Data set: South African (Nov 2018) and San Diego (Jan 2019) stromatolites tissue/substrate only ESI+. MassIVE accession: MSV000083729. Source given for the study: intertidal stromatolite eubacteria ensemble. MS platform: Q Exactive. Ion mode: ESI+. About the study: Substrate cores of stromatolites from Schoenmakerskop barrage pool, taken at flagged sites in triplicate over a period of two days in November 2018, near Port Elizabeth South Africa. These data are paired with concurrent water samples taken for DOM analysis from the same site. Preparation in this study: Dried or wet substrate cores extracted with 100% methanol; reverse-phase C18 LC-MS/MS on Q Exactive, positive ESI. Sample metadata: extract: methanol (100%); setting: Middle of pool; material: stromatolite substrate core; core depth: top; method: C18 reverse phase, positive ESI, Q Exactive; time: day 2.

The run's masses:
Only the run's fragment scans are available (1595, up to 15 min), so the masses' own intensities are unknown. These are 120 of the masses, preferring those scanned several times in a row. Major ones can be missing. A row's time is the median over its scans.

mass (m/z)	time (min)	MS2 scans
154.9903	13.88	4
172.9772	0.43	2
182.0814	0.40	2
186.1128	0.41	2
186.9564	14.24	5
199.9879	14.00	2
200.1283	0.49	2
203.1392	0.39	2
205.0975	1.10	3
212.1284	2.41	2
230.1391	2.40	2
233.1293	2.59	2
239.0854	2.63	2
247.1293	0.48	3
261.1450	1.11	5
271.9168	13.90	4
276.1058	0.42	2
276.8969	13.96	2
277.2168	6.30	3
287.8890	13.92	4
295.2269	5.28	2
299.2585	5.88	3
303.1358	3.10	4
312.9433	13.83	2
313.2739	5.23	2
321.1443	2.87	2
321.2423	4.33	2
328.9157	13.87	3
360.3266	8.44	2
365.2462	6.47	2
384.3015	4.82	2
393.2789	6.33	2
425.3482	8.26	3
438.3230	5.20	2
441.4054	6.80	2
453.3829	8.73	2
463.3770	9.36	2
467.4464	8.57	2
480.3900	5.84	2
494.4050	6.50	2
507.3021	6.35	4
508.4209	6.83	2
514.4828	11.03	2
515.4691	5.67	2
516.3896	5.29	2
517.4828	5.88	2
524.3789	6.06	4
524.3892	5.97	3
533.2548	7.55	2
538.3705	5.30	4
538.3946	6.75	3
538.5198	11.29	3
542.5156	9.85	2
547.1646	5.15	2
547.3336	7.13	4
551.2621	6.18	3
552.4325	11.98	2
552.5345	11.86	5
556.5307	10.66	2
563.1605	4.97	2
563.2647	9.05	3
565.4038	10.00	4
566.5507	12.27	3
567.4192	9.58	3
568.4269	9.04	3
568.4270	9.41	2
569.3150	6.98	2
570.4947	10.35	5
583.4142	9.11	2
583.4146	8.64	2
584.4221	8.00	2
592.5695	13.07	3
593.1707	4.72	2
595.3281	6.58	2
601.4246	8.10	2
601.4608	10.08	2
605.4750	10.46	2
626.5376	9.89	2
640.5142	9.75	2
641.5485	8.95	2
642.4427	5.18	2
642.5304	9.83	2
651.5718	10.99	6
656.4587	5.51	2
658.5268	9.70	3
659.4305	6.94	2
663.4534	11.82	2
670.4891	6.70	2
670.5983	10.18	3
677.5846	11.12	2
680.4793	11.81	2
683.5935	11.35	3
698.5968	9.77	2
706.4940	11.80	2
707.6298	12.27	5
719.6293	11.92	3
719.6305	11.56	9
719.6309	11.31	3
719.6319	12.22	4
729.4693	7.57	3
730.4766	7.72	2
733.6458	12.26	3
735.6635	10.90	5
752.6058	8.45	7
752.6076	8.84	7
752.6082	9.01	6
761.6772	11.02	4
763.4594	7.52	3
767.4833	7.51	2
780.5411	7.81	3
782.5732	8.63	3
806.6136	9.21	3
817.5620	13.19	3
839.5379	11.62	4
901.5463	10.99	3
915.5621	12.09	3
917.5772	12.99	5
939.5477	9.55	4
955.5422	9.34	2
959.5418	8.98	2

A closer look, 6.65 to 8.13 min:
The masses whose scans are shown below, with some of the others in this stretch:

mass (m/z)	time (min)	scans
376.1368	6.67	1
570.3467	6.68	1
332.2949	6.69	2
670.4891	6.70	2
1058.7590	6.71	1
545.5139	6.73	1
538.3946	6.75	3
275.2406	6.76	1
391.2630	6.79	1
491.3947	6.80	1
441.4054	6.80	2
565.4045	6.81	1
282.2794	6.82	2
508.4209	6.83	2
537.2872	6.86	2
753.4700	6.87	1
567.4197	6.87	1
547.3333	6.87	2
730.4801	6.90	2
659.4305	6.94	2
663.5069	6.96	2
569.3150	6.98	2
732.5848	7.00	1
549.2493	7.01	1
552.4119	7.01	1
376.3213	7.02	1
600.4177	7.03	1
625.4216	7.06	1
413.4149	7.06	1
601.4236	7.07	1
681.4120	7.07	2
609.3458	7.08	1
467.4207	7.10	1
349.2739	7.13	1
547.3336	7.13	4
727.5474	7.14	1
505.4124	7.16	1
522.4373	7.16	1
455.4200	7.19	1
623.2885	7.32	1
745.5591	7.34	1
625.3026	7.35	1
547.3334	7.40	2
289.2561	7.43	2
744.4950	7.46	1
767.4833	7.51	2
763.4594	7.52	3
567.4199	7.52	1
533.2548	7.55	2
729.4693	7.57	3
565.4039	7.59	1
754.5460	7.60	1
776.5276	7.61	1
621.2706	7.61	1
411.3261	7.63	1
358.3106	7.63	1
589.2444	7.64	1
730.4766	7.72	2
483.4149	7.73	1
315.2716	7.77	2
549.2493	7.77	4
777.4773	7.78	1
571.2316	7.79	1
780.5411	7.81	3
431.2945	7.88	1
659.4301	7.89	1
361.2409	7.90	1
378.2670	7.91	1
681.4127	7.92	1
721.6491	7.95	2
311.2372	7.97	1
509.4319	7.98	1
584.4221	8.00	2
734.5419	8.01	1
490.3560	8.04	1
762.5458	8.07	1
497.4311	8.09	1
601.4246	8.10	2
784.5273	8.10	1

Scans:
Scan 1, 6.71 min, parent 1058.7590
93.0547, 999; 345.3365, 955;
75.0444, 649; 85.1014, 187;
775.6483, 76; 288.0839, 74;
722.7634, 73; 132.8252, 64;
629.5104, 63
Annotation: C54H108NO18+; most likely C27H52O9 as [2M+NH4]+. No structure assigned. Estimated probability 0.91. Class: Organooxygen compounds. Another ion of the same compound would help confirm this.
Peaks:
- 75.0444: C3H7O2+
- 85.1014: C6H13+
- 93.0547: C3H9O3+
- 345.3365: C21H45O3+

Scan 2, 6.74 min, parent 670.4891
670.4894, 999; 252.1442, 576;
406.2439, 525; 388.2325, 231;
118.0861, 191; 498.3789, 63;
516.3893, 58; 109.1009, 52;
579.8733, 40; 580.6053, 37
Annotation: Ranked ion formulas (unconfirmed): C37H68NO9+ 0.74. If C37H68NO9+: fragment formulas: 516.3893 C28H54NO7+, 498.3789 C28H52NO6+, 406.2439 C19H36NO8+, 388.2325 C19H34NO7+, 252.1442 C10H22NO6+, 109.1009 C8H13+. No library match.

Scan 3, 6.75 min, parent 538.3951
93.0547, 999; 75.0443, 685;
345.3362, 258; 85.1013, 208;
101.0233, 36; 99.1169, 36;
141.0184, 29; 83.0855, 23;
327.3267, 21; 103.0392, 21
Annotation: Elutes with scan 1, and the two masses fit one molecule, C27H52O9, as [2M+NH4]+ there and [M+NH4]+ here. So this ion is probably C27H56NO9+.
Possible structures for C27H52O9 [M+NH4]+ (probability):
- CCCCCCCCCCCCCCCCCCOCC(O)COC1OC(C(=O)O)C(O)C(O)C1O (in silico) (14%)
- CCCCCCCCCCCCCCCCCCOCC(CO)OC1OC(C(=O)O)C(O)C(O)C1O (in silico) (3%)
- something else (83%)
Peaks:
- 75.0443: C3H7O2+
- 85.1013: C6H13+
- 93.0547: C3H9O3+
- 345.3362: C21H45O3+ loss of C6H11NO6

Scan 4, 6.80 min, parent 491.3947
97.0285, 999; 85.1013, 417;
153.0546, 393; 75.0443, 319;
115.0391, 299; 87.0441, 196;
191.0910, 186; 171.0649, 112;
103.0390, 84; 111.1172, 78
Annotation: C27H55O7+; most likely C27H54O7 as [M+H]+. No structure assigned. Estimated probability 0.96.
Possible structures for C27H54O7 [M+H]+ (probability):
- CCCCCCCCC(C)CCCCCCCCCOCC(O)COC1C(O)C(O)C(O)C1O (in silico) (8%)
- CCCCCCCCCCCCCCCCCCCOCC(CO)OC1OCC(O)C(O)C1O (4%)
- CCCCCCCCCCCCCCCCCCCOCC(O)COC1C(O)C(O)C(O)C1O (in silico) (3%)
- something else (85%)
Peaks:
- 75.0443: C3H7O2+
- 85.1013: C6H13+
- 87.0441: C4H7O2+
- 97.0285: C5H5O2+
- 103.0390: C4H7O3+
- 111.1172: C8H15+
- 115.0391: C5H7O3+
- 153.0546: C8H9O3+
- 171.0649: C8H11O4+
- 191.0910: C8H15O5+

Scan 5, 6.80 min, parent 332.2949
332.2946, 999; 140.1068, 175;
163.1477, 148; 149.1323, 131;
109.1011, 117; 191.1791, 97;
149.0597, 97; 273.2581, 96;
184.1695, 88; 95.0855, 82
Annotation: C22H38NO+; most likely C22H37NO as [M+H]+. No structure assigned. Estimated probability 0.75.
Possible structures for C22H37NO [M+H]+ (probability):
- CC(=O)NCC=C(C)CCC=C(C)CCC=C(C)CCC=C(C)C (22%)
- something else (78%)
Peaks:
- 95.0855: C7H11+
- 109.1011: C8H13+
- 140.1068: C8H14NO+ loss of C14H24
- 149.1323: C11H17+ loss of C11H21NO
- 163.1477: C12H19+ loss of C10H19NO
- 184.1695: C11H22NO+ loss of C11H16
- 191.1791: C14H23+ loss of C8H15NO
- 273.2581: C20H33+ loss of C2H5NO
- 332.2946: precursor

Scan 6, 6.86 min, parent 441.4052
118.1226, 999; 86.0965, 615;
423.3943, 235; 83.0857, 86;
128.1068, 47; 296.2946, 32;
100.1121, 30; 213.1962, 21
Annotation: C26H53N2O3+; most likely C26H52N2O3 as [M+H]+. No structure assigned. Estimated probability 0.98. Class: Carboxylic acids and derivatives.
Peaks:
- 83.0857: C6H11+
- 86.0965: C5H12N+
- 118.1226: C6H16NO+
- 128.1068: C7H14NO+
- 423.3943: C26H51N2O2+ loss of H2O

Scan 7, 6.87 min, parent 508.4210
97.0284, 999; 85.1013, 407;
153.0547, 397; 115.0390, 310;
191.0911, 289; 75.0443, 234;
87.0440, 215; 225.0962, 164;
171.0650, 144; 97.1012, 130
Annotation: Elutes with scan 4, and together they fit one molecule, C27H54O7, as [M+H]+ there and [M+NH4]+ here. So this ion is probably C27H58NO7+.
Peaks:
- 75.0443: C3H7O2+
- 85.1013: C6H13+
- 87.0440: C4H7O2+
- 97.0284: C5H5O2+
- 97.1012: C7H13+
- 115.0390: C5H7O3+
- 153.0547: C8H9O3+
- 171.0650: C8H11O4+
- 191.0911: C8H15O5+
- 225.0962: C8H17O7+

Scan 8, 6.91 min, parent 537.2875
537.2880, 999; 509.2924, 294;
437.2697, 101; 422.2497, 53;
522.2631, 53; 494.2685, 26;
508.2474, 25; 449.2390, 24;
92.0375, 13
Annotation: C33H37N4O3+; most likely C33H36N4O3 as [M+H]+. No structure assigned. Estimated probability 0.71.
Possible structures for C33H36N4O3 [M+H]+ (probability):
- C=Cc1c(C)c2[nH]c1=CC1=NC(=Cc3[nH]c4c(c3C)C(=O)OC(=O)C4C3N=C(C=2)C(C)C3CCC)C(CC)=C1C (13%)
- C=Cc1c(C)c2cc3nc(c(C)c4nc(cc5[nH]c(cc1[nH]2)c(C)c5CC)C(C)=C4)C(CCC(=O)OC=O)C3C (10%)
- C=Cc1c2[nH]c(c1C)C=C1NC(=C3CC(=O)OC(=O)c4c3[nH]c(c4C)C=c3[nH]c(c(C)c3CC)=C2)C(CC)C1C (4%)
- something else (73%)
Peaks:
- 422.2497: C30H32NO+ loss of C3H5N3O2
- 437.2697: C29H33N4+ loss of C4H4O3
- 509.2924: C32H37N4O2+ loss of CO
- 522.2631: C32H34N4O3+•
- 537.2880: precursor

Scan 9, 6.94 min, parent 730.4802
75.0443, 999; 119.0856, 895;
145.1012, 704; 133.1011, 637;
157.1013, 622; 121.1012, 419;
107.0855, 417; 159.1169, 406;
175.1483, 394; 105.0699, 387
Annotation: Low-mass fragments fit 159.1169 C12H15+, 157.1013 C12H13+, 145.1012 C11H13+, 133.1011 C10H13+, 121.1012 C9H13+, 119.0856 C9H11+, 107.0855 C8H11+, 105.0699 C8H9+, 75.0443 C3H7O2+. Ranked ion formulas (unconfirmed): C42H69NO7P+ 0.33. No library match.

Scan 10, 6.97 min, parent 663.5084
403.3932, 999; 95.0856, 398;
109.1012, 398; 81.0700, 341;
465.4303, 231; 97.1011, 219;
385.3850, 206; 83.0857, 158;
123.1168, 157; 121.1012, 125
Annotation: C36H71O10+; most likely C36H70O10 as [M+H]+. No structure assigned. Estimated probability 0.80.
Peaks:
- 81.0700: C6H9+
- 83.0857: C6H11+
- 95.0856: C7H11+
- 97.1011: C7H13+
- 109.1012: C8H13+
- 121.1012: C9H13+
- 123.1168: C9H15+
- 465.4303: C30H57O3+ loss of C6H14O7

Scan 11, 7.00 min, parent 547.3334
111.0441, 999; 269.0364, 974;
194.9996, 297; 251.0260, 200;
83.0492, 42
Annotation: Low-mass fragments fit 111.0441 C6H7O2+. Ranked ion formulas (unconfirmed): C35H48O3P+ 0.82; C36H48ClO2+ 0.17. If right, neutral C35H47O3P, [M+H]+. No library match.

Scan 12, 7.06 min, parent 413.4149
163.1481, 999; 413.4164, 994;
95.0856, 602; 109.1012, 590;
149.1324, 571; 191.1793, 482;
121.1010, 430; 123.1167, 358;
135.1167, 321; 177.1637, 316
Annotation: Composition C30H53+; not identified further. Estimated probability 0.94.
Peaks:
- 95.0856: C7H11+
- 109.1012: C8H13+
- 121.1010: C9H13+
- 123.1167: C9H15+
- 135.1167: C10H15+
- 149.1324: C11H17+
- 163.1481: C12H19+
- 177.1637: C13H21+
- 191.1793: C14H23+
- 413.4164: precursor

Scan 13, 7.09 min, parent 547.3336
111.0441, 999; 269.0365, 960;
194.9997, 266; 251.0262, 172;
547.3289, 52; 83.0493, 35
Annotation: Low-mass fragments fit 111.0441 C6H7O2+. Ranked ion formulas (unconfirmed): C35H48O3P+ 0.28. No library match.

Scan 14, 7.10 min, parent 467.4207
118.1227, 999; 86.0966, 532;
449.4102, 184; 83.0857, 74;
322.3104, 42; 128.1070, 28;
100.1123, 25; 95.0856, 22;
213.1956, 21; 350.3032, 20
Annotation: Tentative composition C28H55N2O3+. Estimated probability 0.67.
Peaks:
- 83.0857: C6H11+
- 86.0966: C5H12N+
- 118.1227: C6H16NO+
- 322.3104: C21H40NO+ loss of C7H15NO2
- 449.4102: C28H53N2O2+ loss of H2O

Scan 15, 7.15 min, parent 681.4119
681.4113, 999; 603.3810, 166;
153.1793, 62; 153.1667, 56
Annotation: Tentative composition C42H58NaO6+. Estimated probability 0.54.

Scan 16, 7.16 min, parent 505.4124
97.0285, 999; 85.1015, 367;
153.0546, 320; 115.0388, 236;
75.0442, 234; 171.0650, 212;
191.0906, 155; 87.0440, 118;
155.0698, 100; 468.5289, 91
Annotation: Low-mass fragments fit 153.0546 C8H9O3+, 115.0388 C5H7O3+, 97.0285 C5H5O2+, 87.0440 C4H7O2+, 85.1015 C6H13+, 75.0442 C3H7O2+. No formula scored well. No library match.

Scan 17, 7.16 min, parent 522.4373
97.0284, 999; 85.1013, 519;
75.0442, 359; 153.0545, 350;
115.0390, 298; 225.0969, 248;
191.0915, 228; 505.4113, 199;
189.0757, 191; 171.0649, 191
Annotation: Formula only (level 4): C28H56O7, [M+NH4]+.
Peaks:
- 75.0442: C3H7O2+
- 85.1013: C6H13+
- 97.0284: C5H5O2+
- 115.0390: C5H7O3+
- 153.0545: C8H9O3+
- 171.0649: C8H11O4+
- 189.0757: C8H13O5+
- 191.0915: C8H15O5+
- 225.0969: C8H17O7+
- 505.4113: C28H57O7+ loss of NH3

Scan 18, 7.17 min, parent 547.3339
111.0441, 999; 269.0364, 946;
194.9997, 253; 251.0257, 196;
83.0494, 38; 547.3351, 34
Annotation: Low-mass fragments fit 111.0441 C6H7O2+. Ranked ion formulas (unconfirmed): C35H48O3P+ 0.83. If right, neutral C35H47O3P, [M+H]+. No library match.

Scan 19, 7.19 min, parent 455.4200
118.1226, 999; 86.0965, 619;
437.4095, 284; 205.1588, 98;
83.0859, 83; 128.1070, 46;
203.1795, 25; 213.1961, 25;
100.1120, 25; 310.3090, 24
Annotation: C27H55N2O3+ fits the precursor's mass; [M+H]+ of C27H54N2O3. Structure not assigned.
Peaks:
- 83.0859: C6H11+
- 86.0965: C5H12N+
- 118.1226: C6H16NO+
- 128.1070: C7H14NO+
- 205.1588: C14H21O+
- 437.4095: C27H53N2O2+ loss of H2O

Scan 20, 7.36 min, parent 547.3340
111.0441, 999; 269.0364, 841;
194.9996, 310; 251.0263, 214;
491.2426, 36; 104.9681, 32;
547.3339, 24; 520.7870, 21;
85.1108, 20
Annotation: Low-mass fragments fit 111.0441 C6H7O2+. Ranked ion formulas (unconfirmed): C35H48O3P+ 0.79; C36H48ClO2+ 0.17. If right, neutral C35H47O3P, [M+H]+. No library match.

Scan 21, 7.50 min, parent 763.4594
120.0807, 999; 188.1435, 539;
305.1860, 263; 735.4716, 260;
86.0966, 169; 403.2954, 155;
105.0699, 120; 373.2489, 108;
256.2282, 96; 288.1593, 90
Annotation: C43H63N4O8+; most likely C43H62N4O8 as [M+H]+. No structure assigned. Estimated probability 0.83. Class: Peptidomimetics.
Peaks:
- 86.0966: C5H12N+
- 105.0699: C8H9+
- 120.0807: C8H10N+
- 188.1435: C13H18N+
- 256.2282: C15H30NO2+
- 288.1593: C17H22NO3+
- 305.1860: C17H25N2O3+
- 373.2489: C22H33N2O3+
- 403.2954: C24H39N2O3+
- 735.4716: C42H63N4O7+ loss of CO

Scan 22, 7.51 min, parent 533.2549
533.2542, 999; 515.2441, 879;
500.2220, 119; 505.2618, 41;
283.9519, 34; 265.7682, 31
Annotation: C33H33N4O3+; most likely C33H32N4O3 as [M+H]+. No structure assigned. Estimated probability 0.79. Class: Tetrapyrroles and derivatives.
Peaks:
- 500.2220: C32H28N4O2+•
- 505.2618: C32H33N4O2+ loss of CO
- 515.2441: C33H31N4O2+ loss of H2O
- 533.2542: precursor

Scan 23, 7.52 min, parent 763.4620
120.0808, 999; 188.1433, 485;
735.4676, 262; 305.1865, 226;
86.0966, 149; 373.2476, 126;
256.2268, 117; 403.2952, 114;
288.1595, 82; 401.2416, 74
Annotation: C43H63N4O8+; most likely C43H62N4O8 as [M+H]+. No structure assigned. Estimated probability 0.83. Class: Peptidomimetics.
Peaks:
- 86.0966: C5H12N+
- 120.0808: C8H10N+
- 188.1433: C13H18N+
- 256.2268: C15H30NO2+
- 288.1595: C17H22NO3+
- 305.1865: C17H25N2O3+
- 373.2476: C22H33N2O3+
- 403.2952: C24H39N2O3+
- 735.4676: C42H63N4O7+ loss of CO

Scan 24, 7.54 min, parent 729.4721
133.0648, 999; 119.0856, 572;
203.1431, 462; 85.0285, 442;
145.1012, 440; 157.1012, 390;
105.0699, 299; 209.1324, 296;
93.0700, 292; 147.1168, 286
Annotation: Tentative composition C46H65O7+. Estimated probability 0.74.
Peaks:
- 85.0285: C4H5O2+
- 93.0700: C7H9+
- 105.0699: C8H9+
- 119.0856: C9H11+
- 133.0648: C9H9O+
- 145.1012: C11H13+
- 147.1168: C11H15+
- 157.1012: C12H13+
- 203.1431: C14H19O+
- 209.1324: C16H17+

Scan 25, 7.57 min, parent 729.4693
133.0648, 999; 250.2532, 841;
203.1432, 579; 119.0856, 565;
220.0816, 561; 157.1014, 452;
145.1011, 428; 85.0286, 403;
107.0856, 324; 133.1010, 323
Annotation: C46H65O7+; most likely C46H64O7 as [M+H]+. No structure assigned. Estimated probability 0.73.
Peaks:
- 85.0286: C4H5O2+
- 107.0856: C8H11+
- 119.0856: C9H11+
- 133.0648: C9H9O+
- 133.1010: C10H13+
- 145.1011: C11H13+
- 157.1014: C12H13+
- 203.1432: C14H19O+

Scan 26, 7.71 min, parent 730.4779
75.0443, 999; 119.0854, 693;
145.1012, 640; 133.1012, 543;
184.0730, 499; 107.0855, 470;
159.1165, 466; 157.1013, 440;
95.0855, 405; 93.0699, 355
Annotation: Low-mass fragments fit 159.1165 C12H15+, 157.1013 C12H13+, 145.1012 C11H13+, 133.1012 C10H13+, 119.0854 C9H11+, 107.0855 C8H11+, 95.0855 C7H11+, 93.0699 C7H9+, 75.0443 C3H7O2+. No formula scored well. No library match.

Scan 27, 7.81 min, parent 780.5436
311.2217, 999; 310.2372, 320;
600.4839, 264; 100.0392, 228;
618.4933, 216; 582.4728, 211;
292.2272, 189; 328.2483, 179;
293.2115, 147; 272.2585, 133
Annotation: Low-mass fragments fit 100.0392 C4H6NO2+. No formula scored well. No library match.

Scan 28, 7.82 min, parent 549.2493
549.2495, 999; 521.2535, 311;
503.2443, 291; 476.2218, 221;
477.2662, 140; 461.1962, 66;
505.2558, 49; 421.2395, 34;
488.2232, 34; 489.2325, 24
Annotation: Tentative composition C33H33N4O4+. Estimated probability 0.58.
Possible structures for C33H32N4O4 [M+H]+ (probability):
- C=Cc1c(C)c2cc3nc4c5c6[nH]c(cc7nc(cc1[nH]2)C(C)=C7CC)c(C)c6C(=O)OC5(O)C(=O)CCC4C3C (9%)
- C=CC1=C(C)c2cc3[nH]c(c4c5[nH]c(cc6nc(cc1n2)C(C)=C6CC)c(C)c5C(=O)OC4=O)C(CCC=O)C3C (in silico) (5%)
- something else (86%)
Peaks:
- 461.1962: C29H25N4O2+ loss of C4H8O2
- 476.2218: C32H30NO3+ loss of CH3N3O
- 477.2662: C31H33N4O+ loss of C2O3
- 503.2443: C32H31N4O2+ loss of CH2O2
- 521.2535: C32H33N4O3+ loss of CO
- 549.2495: precursor

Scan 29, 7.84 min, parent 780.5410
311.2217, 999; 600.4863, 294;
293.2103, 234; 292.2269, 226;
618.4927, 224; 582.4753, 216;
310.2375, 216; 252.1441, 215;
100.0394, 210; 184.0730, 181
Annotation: Low-mass fragments fit 100.0394 C4H6NO2+. No formula scored well. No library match.

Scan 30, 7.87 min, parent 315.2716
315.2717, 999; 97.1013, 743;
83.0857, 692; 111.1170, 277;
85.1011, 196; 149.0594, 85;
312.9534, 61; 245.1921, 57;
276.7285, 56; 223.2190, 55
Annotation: Low-mass fragments fit 111.1170 C8H15+, 97.1013 C7H13+, 85.1011 C6H13+, 83.0857 C6H11+. No formula scored well. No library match.

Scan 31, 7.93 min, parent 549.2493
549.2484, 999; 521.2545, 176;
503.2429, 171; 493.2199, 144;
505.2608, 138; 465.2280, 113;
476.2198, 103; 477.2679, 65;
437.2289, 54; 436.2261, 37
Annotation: Neutral losses: CO to 521.2545, CO2 to 505.2608, CH2O2 to 503.2429. No formula scored well. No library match.

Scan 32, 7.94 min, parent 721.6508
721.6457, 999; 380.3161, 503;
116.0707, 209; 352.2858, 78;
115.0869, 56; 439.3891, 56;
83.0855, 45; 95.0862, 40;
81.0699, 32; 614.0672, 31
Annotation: Low-mass fragments fit 116.0707 C5H10NO2+, 115.0869 C5H11N2O+, 95.0862 C7H11+, 83.0855 C6H11+, 81.0699 C6H9+. No formula scored well. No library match.

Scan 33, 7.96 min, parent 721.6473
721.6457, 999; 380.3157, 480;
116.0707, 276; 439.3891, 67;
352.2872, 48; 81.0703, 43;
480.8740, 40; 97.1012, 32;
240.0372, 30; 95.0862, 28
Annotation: Low-mass fragments fit 116.0707 C5H10NO2+, 97.1012 C7H13+, 95.0862 C7H11+, 81.0703 C6H9+. Ranked ion formulas (unconfirmed): C44H85N2O5+ 0.31. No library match.

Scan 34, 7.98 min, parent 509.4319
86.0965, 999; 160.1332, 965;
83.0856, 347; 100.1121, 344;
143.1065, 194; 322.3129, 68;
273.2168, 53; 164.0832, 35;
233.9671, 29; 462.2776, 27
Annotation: Tentative composition C30H57N2O4+. Estimated probability 0.74.
Possible structures for C30H56N2O4 [M+H]+ (probability):
- CN1C(C)(C)CCC(C(CCCCCCCC(=O)O)(C(=O)O)C2CCC(C)(C)N(C)C2(C)C)C1(C)C (14%)
- something else (86%)
Peaks:
- 83.0856: C6H11+
- 86.0965: C5H12N+
- 100.1121: C6H14N+
- 143.1065: C8H15O2+
- 160.1332: C8H18NO2+
- 273.2168: C14H29N2O3+

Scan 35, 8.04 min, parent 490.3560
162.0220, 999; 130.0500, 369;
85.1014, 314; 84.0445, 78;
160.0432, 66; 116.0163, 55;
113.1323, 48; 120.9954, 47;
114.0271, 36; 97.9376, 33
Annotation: Precursor ion composition C26H52NO5S+; no structure assigned.
Peaks:
- 84.0445: C4H6NO+
- 85.1014: C6H13+
- 113.1323: C8H17+
- 116.0163: C4H6NOS+
- 120.9954: C3H5O3S+
- 130.0500: C5H8NO3+
- 160.0432: C6H10NO2S+
- 162.0220: C5H8NO3S+

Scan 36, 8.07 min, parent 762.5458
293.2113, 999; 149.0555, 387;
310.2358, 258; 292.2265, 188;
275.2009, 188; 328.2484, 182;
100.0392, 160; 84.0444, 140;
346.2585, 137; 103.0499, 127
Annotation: Low-mass fragments fit 103.0499 C3H7N2O2+, 100.0392 C4H6NO2+, 84.0444 C4H6NO+. No formula scored well. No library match.

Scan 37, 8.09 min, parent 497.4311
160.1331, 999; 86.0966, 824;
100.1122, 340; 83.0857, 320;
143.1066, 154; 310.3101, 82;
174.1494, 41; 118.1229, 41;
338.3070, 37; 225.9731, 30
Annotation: Formula C29H56N2O4 ([M+H]+), rings plus double bonds: 3. No structure assigned.
Peaks:
- 83.0857: C6H11+
- 86.0966: C5H12N+
- 100.1122: C6H14N+
- 118.1229: C6H16NO+
- 143.1066: C8H15O2+
- 160.1331: C8H18NO2+
- 174.1494: C9H20NO2+
- 310.3101: C20H40NO+ loss of C9H17NO3

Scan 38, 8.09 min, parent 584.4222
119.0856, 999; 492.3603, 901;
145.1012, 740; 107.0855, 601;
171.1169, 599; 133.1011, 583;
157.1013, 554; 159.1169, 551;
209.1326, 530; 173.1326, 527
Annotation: Low-mass fragments fit 173.1326 C13H17+, 171.1169 C13H15+, 159.1169 C12H15+, 157.1013 C12H13+, 145.1012 C11H13+, 133.1011 C10H13+, 119.0856 C9H11+, 107.0855 C8H11+. Ranked ion formulas (unconfirmed): C38H54N3O2+ 0.14. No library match.

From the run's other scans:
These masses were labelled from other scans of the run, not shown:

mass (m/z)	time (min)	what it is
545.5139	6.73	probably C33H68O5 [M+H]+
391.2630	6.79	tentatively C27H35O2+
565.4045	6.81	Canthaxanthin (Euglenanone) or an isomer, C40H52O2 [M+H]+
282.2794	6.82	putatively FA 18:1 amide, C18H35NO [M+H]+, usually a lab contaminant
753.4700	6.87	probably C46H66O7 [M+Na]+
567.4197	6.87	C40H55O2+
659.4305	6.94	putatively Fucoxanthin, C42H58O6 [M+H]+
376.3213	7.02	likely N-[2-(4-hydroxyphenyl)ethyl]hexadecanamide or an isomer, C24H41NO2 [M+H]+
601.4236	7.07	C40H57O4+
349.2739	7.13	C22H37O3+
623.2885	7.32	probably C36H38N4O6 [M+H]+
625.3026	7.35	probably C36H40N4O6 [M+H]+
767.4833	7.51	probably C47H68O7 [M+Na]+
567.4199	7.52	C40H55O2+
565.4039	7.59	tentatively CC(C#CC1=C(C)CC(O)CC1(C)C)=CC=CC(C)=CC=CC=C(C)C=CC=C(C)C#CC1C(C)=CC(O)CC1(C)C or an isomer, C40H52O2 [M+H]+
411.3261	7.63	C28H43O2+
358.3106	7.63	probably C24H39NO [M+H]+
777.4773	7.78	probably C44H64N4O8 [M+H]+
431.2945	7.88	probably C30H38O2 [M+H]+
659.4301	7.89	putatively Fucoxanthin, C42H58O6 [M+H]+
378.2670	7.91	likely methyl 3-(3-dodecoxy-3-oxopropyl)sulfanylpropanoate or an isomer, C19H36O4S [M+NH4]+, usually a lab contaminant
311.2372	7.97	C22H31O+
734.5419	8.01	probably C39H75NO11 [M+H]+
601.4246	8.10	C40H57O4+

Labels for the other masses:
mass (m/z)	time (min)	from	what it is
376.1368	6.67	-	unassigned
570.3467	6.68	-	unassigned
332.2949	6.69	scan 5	probably C22H37NO [M+H]+
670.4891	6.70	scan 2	unassigned
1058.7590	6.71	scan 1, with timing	probably [2M+NH4]+ of the molecule that gives 538.3946 (C27H52O9)
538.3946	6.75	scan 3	probably C27H52O9 [M+NH4]+
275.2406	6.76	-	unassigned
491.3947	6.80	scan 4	probably C27H54O7 [M+H]+
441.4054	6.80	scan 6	probably C26H52N2O3 [M+H]+
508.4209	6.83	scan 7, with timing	probably [M+NH4]+ of the molecule that gives 491.3947 (C27H54O7)
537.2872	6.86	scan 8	probably C33H36N4O3 [M+H]+
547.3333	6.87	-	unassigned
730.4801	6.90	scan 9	unassigned
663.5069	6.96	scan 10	probably C36H70O10 [M+H]+
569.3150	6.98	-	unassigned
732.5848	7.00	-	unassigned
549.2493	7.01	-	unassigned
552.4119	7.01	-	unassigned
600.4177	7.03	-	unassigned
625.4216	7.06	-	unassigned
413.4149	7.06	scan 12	C30H53+
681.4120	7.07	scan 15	tentatively C42H58NaO6+
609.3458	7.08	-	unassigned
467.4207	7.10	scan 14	tentatively C28H55N2O3+
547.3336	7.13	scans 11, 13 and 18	unassigned
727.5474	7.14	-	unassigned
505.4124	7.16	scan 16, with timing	probably [M+H]+ of the molecule that gives 522.4373 (C28H56O7)
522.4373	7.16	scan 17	probably C28H56O7 [M+NH4]+
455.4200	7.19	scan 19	probably C27H54N2O3 [M+H]+
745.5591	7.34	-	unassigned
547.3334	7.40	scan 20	unassigned
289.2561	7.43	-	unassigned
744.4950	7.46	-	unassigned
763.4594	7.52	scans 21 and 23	probably C43H62N4O8 [M+H]+
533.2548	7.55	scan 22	probably C33H32N4O3 [M+H]+
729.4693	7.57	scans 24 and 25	probably C46H64O7 [M+H]+
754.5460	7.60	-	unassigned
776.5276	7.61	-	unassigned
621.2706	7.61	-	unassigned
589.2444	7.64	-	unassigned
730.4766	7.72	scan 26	unassigned
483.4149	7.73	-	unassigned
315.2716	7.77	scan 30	unassigned
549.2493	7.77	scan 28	tentatively C33H33N4O4+
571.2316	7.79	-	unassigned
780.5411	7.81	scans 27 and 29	unassigned
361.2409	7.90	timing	probably [M+H]+ of the molecule that gives 378.2670 (C19H36O4S), usually a lab contaminant
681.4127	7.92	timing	probably [M+Na]+ of the molecule that gives 659.4301 (putatively Fucoxanthin)
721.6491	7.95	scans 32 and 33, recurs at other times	unassigned (perhaps background, or a peak's tail)
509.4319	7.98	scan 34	tentatively C30H57N2O4+
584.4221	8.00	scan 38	unassigned
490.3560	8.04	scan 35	C26H52NO5S+
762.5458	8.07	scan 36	unassigned
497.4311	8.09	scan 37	probably C29H56N2O4 [M+H]+
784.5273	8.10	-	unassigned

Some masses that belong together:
- At 6.75 min, 2 masses probably come from one molecule, C27H52O9: 538.3946 [M+NH4]+ and 1058.7590 [2M+NH4]+.
- At 6.80 min, 2 masses probably come from one molecule, C27H54O7: 491.3947 [M+H]+ and 508.4209 [M+NH4]+.
- At 7.16 min, 2 masses probably come from one molecule, C28H56O7: 522.4373 [M+NH4]+ and 505.4124 [M+H]+.
- At 7.89 min, 2 masses probably come from one molecule, putatively Fucoxanthin (C42H58O6): 659.4301 [M+H]+ and 681.4127 [M+Na]+.
- At 7.91 min, 2 masses probably come from one molecule, likely methyl 3-(3-dodecoxy-3-oxopropyl)sulfanylpropanoate or an isomer (C19H36O4S), usually a lab contaminant: 378.2670 [M+NH4]+ and 361.2409 [M+H]+.